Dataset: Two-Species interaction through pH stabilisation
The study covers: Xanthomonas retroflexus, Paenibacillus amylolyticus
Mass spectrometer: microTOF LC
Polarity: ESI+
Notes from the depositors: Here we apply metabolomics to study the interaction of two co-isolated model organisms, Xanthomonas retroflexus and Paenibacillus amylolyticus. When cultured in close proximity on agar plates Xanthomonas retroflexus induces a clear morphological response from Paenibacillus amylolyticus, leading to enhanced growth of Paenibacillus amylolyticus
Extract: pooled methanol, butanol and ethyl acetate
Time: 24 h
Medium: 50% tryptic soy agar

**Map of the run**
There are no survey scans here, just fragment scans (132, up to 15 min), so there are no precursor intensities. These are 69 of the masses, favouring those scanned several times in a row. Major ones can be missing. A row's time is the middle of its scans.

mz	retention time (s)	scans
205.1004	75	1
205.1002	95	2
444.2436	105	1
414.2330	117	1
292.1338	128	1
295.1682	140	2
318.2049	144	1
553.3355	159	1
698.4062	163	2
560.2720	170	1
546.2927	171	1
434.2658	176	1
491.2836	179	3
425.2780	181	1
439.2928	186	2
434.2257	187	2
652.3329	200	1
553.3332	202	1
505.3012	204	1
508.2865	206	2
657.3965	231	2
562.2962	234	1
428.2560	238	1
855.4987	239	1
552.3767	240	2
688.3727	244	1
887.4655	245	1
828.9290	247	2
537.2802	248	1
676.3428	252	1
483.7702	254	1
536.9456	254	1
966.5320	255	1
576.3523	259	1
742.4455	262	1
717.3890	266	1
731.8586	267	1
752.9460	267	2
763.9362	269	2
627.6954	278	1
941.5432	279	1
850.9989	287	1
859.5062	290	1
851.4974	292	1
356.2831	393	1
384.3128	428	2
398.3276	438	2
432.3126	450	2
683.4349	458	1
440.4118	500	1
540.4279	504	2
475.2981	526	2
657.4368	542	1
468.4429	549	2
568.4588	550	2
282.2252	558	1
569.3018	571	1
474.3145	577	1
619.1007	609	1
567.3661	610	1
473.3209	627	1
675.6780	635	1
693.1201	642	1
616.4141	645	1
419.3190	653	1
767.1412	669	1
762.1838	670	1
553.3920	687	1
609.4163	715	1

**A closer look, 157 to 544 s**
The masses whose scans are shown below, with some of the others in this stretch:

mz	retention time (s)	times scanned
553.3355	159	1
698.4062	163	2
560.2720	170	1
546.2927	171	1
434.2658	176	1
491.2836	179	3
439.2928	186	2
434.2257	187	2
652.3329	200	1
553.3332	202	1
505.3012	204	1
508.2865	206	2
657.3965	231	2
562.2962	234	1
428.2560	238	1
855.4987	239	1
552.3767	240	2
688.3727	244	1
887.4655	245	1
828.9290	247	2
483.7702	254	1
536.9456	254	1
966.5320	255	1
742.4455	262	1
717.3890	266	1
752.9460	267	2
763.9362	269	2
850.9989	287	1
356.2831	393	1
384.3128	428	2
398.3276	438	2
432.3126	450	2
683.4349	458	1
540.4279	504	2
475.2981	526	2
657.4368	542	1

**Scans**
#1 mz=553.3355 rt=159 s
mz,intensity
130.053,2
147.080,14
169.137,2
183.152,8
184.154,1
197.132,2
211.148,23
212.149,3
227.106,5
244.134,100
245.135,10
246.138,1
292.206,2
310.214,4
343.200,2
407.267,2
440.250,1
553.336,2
Best ion formula, uncertain: C26H45N6O7+.
Assigned peaks:
- 244.134: C15H18NO2+
- 553.336: precursor
Possible structures for C26H44N6O7 [M+H]+ (probability):
- CC(C)CC(N)C(=O)N1CCCC1C(=O)NC(C(=O)N1CCCC1C(=O)NC(CCC(N)=O)C(=O)O)C(C)C 0.22
- other 0.78

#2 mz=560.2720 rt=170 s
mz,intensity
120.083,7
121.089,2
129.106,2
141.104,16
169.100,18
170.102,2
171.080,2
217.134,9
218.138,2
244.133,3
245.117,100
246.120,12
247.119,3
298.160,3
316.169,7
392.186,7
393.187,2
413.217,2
Likely CC(N)C(=O)N1CCCC1C(=O)NC(Cc1ccccc1)C(=O)N1CCCC1C(=O)NC(CCC(=O)O)C(=O)O or a close isomer (C27H37N5O8, [M+H]+).
Assigned peaks:
- 120.083: C8H10N+
- 141.104: C7H13N2O+
- 169.100: C8H13N2O2+
- 217.134: C13H17N2O+

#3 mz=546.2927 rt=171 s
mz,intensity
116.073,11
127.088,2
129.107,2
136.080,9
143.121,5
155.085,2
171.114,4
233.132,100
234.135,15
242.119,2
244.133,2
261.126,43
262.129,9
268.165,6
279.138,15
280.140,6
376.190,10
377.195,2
Tentatively CC(N)C(=O)NC(C(=O)N1CCCC1C(=O)NC(Cc1ccc(O)cc1)C(=O)N1CCCC1C(=O)O)C(C)C or a related isomer (C27H39N5O7, [M+H]+). Likely class: Polypeptides.
Assigned peaks:
- 116.073: C5H10NO2+

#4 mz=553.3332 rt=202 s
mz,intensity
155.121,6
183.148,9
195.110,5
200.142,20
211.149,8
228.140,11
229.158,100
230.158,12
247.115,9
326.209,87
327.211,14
Tentatively CCC(C)C(NC(=O)C(N)CC(N)=O)C(=O)N1CCCC1C(=O)N1CCCC1C(=O)NC(CC(C)C)C(=O)O or a related isomer (C26H44N6O7, [M+H]+). Likely class: Polypeptides.
Assigned peaks:
- 195.110: C5H15N4O4+
- 211.149: C16H19+
- 228.140: C15H18NO+
- 326.209: C16H28N3O4+
Possible structures for C26H44N6O7 [M+H]+ (probability):
- CCC(C)C(NC(=O)C(N)CC(N)=O)C(=O)N1CCCC1C(=O)N1CCCC1C(=O)NC(CC(C)C)C(=O)O 0.08
- CC(C)CC(NC(=O)C1CCCN1C(=O)C1CCCN1C(=O)C(NC(=O)C(N)CCC(N)=O)C(C)C)C(=O)O (in silico) 0.07
- CCC(C)C(NC(=O)C1CCCN1C(=O)C1CCCN1C(=O)C(NC(=O)C(N)CC(N)=O)C(C)CC)C(=O)O (in silico) 0.04
- other 0.81

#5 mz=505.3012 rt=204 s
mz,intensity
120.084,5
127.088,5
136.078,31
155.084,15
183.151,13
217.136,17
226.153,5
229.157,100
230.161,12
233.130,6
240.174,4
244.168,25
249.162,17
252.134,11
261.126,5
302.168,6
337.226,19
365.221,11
C26H41N4O6+; most likely C26H40N4O6 as [M+H]+. No structure assigned.
Assigned peaks:
- 127.088: C6H11N2O+
- 136.078: C8H10NO+
- 155.084: C7H11N2O2+
- 183.151: C10H19N2O+
- 217.136: C13H17N2O+
- 229.157: C11H21N2O3+
- 233.130: C13H17N2O2+
- 244.168: C11H22N3O3+
- 249.162: C14H21N2O2+
- 252.134: C12H18N3O3+

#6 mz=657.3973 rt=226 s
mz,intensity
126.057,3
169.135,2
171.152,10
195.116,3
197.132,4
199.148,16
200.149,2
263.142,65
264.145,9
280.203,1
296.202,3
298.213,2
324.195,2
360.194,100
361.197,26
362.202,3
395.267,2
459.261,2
Likely CC(C)C(N)C(=O)NC(C(=O)NC(C(=O)N1CCCC1C(=O)N1CCCC1C(=O)NC(Cc1ccccc1)C(=O)O)C(C)C)C(C)C or a close isomer (C34H52N6O7, [M+H]+).
Assigned peaks:
- 171.152: C9H19N2O+

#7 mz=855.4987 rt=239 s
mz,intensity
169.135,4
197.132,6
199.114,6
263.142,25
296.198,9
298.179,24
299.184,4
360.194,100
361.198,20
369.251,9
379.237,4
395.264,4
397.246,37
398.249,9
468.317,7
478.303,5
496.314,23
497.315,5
Tentatively CC(C)C(NC(=O)C(NC(=O)C1CCCN1C(=O)C(N)C(C)O)C(C)C)C(=O)NC(C(=O)N1CCCC1C(=O)N1CCCC1C(=O)NC(Cc1ccccc1)C(=O)O)C(C)C or a related isomer (C43H66N8O10, [M+H]+). Likely class: Polypeptides.
Assigned peaks:
- 197.132: C15H17+
- 296.198: C15H26N3O3+

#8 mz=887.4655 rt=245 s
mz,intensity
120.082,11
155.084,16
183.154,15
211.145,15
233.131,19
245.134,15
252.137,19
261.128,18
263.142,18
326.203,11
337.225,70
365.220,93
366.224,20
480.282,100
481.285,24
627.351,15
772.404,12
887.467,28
C46H63N8O10+; most likely C46H62N8O10 as [M+H]+. No structure assigned. Likely class: Carboxylic acids and derivatives.
Assigned peaks:
- 120.082: C8H10N+
- 155.084: C7H11N2O2+
- 211.145: C11H19N2O2+
- 887.467: precursor

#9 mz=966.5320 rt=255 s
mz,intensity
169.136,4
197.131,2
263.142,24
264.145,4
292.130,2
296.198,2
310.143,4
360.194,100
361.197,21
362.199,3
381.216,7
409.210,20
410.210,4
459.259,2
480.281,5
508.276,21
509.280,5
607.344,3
C48H72N9O12+; most likely C48H71N9O12 as [M+H]+. No structure assigned. This scan alone may not settle the call.

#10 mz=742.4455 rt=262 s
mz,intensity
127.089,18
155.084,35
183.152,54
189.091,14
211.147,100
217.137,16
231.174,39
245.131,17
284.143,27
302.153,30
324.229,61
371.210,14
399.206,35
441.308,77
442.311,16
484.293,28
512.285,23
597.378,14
C38H60N7O8+; most likely C38H59N7O8 as [M+H]+. No structure assigned. This scan alone may not settle the call.
Assigned peaks:
- 183.152: C10H19N2O+
- 217.137: C13H17N2O+
Possible structures for C38H59N7O8 [M+H]+ (probability):
- CCC(C)C(NC(=O)C(NC(=O)C1CCCN1C(=O)C(Cc1ccccc1)NC(=O)C1CCCN1C(=O)CN)C(C)CC)C(=O)NC(C(=O)O)C(C)C 0.30
- CCC(C)C(NC(=O)C1CCCN1C(=O)C(Cc1ccccc1)NC(=O)C1CCCN1C(=O)CN)C(=O)NC(CC(C)C)C(=O)NC(C(=O)O)C(C)C 0.09
- other 0.61

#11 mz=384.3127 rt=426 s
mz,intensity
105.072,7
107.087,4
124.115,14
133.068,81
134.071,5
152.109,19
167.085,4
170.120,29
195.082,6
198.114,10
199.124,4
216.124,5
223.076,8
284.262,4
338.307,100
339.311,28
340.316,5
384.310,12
Best ion formula, uncertain: C22H42NO4+.
Assigned peaks:
- 105.072: C8H9+
- 107.087: C8H11+
- 152.109: C9H14NO+
- 167.085: C13H11+
- 170.120: C9H16NO2+
- 198.114: C10H16NO3+
- 216.124: C10H18NO4+
- 338.307: C21H40NO2+ (loss of CH2O2)
- 384.310: precursor

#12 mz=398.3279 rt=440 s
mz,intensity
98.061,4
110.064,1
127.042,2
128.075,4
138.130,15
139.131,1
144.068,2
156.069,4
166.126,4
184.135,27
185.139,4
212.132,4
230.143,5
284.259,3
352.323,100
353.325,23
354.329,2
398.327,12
Best ion formula, uncertain: C23H44NO4+.
Assigned peaks:
- 138.130: C9H16N+
- 184.135: C10H18NO2+
- 212.132: C11H18NO3+
- 352.323: C22H42NO2+ (loss of CH2O2)
- 398.327: precursor

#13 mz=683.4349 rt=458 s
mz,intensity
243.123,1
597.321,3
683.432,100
Best ion formula, uncertain: C37H63O11+. This scan alone may not settle the call.

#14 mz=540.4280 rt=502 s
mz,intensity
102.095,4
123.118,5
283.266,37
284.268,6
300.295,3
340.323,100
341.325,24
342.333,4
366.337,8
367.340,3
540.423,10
C31H58NO6+; most likely C31H57NO6 as [M+H]+. No structure assigned.
Assigned peaks:
- 123.118: C9H15+
- 283.266: C18H35O2+
- 340.323: C21H42NO2+
- 366.337: C23H44NO2+
- 540.423: precursor
Possible structures for C31H57NO6 [M+H]+ (probability):
- CCCCCCCCCCCCCCCC(=O)OCCN1C(C)(C)CC(OC(=O)CCC(=O)O)CC1(C)C (in silico) 0.23
- other 0.77

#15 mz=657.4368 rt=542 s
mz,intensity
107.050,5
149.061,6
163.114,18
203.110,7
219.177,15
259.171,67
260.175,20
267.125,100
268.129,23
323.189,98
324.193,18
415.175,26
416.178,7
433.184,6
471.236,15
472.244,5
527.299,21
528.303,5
Tentatively CC(C)(C)c1cc(CCC(=O)OCC(CO)(CO)COC(=O)CCc2cc(C(C)(C)C)c(O)c(C(C)(C)C)c2)cc(C(C)(C)C)c1O (C39H60O8, [M+H]+).
Assigned peaks:
- 107.050: C7H7O+
- 149.061: C9H9O2+
- 163.114: C11H15O+
- 203.110: C13H15O2+
- 219.177: C15H23O+
- 259.171: C17H23O2+
- 267.125: C14H19O5+
- 323.189: C18H27O5+
- 415.175: C23H27O7+
- 433.184: C23H29O8+
- 471.236: C27H35O7+
- 527.299: C31H43O7+
Possible structures for C39H60O8 [M+H]+ (probability):
- CC(C)(C)c1cc(CCC(=O)OCC(CO)(CO)COC(=O)CCc2cc(C(C)(C)C)c(O)c(C(C)(C)C)c2)cc(C(C)(C)C)c1O 0.63
- CC(C)(C)c1cc(CCC(=O)OCC(C)(COC(=O)CCc2cc(C(C)(C)C)c(O)c(C(C)(C)C)c2)C(O)O)cc(C(C)(C)C)c1O 0.07
- other 0.30

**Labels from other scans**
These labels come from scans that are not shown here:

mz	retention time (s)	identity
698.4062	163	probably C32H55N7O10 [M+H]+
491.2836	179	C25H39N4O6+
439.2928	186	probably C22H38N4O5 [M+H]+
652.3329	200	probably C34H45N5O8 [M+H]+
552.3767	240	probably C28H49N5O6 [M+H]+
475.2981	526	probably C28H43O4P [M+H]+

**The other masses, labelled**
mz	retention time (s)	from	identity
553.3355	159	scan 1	tentatively C26H45N6O7+
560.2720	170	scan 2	likely CC(N)C(=O)N1CCCC1C(=O)NC(Cc1ccccc1)C(=O)N1CCCC1C(=O)NC(CCC(=O)O)C(=O)O or an isomer, C27H37N5O8 [M+H]+
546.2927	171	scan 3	tentatively CC(N)C(=O)NC(C(=O)N1CCCC1C(=O)NC(Cc1ccc(O)cc1)C(=O)N1CCCC1C(=O)O)C(C)C or an isomer, C27H39N5O7 [M+H]+
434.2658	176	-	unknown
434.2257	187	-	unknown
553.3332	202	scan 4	tentatively CCC(C)C(NC(=O)C(N)CC(N)=O)C(=O)N1CCCC1C(=O)N1CCCC1C(=O)NC(CC(C)C)C(=O)O or an isomer, C26H44N6O7 [M+H]+
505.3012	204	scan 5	probably C26H40N4O6 [M+H]+
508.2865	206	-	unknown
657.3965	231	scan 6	likely CC(C)C(N)C(=O)NC(C(=O)NC(C(=O)N1CCCC1C(=O)N1CCCC1C(=O)NC(Cc1ccccc1)C(=O)O)C(C)C)C(C)C or an isomer, C34H52N6O7 [M+H]+
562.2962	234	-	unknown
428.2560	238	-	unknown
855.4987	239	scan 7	tentatively CC(C)C(NC(=O)C(NC(=O)C1CCCN1C(=O)C(N)C(C)O)C(C)C)C(=O)NC(C(=O)N1CCCC1C(=O)N1CCCC1C(=O)NC(Cc1ccccc1)C(=O)O)C(C)C or an isomer, C43H66N8O10 [M+H]+
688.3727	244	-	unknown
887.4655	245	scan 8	probably C46H62N8O10 [M+H]+
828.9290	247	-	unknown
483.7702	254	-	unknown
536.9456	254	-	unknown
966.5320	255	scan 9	probably C48H71N9O12 [M+H]+
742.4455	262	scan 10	probably C38H59N7O8 [M+H]+
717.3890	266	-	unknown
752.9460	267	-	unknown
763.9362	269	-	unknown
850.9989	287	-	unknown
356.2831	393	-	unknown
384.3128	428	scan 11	tentatively C22H42NO4+
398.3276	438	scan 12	tentatively C23H44NO4+
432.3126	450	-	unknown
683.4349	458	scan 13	tentatively C37H63O11+
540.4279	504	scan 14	probably C31H57NO6 [M+H]+
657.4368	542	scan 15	tentatively CC(C)(C)c1cc(CCC(=O)OCC(CO)(CO)COC(=O)CCc2cc(C(C)(C)C)c(O)c(C(C)(C)C)c2)cc(C(C)(C)C)c1O, C39H60O8 [M+H]+, usually a lab contaminant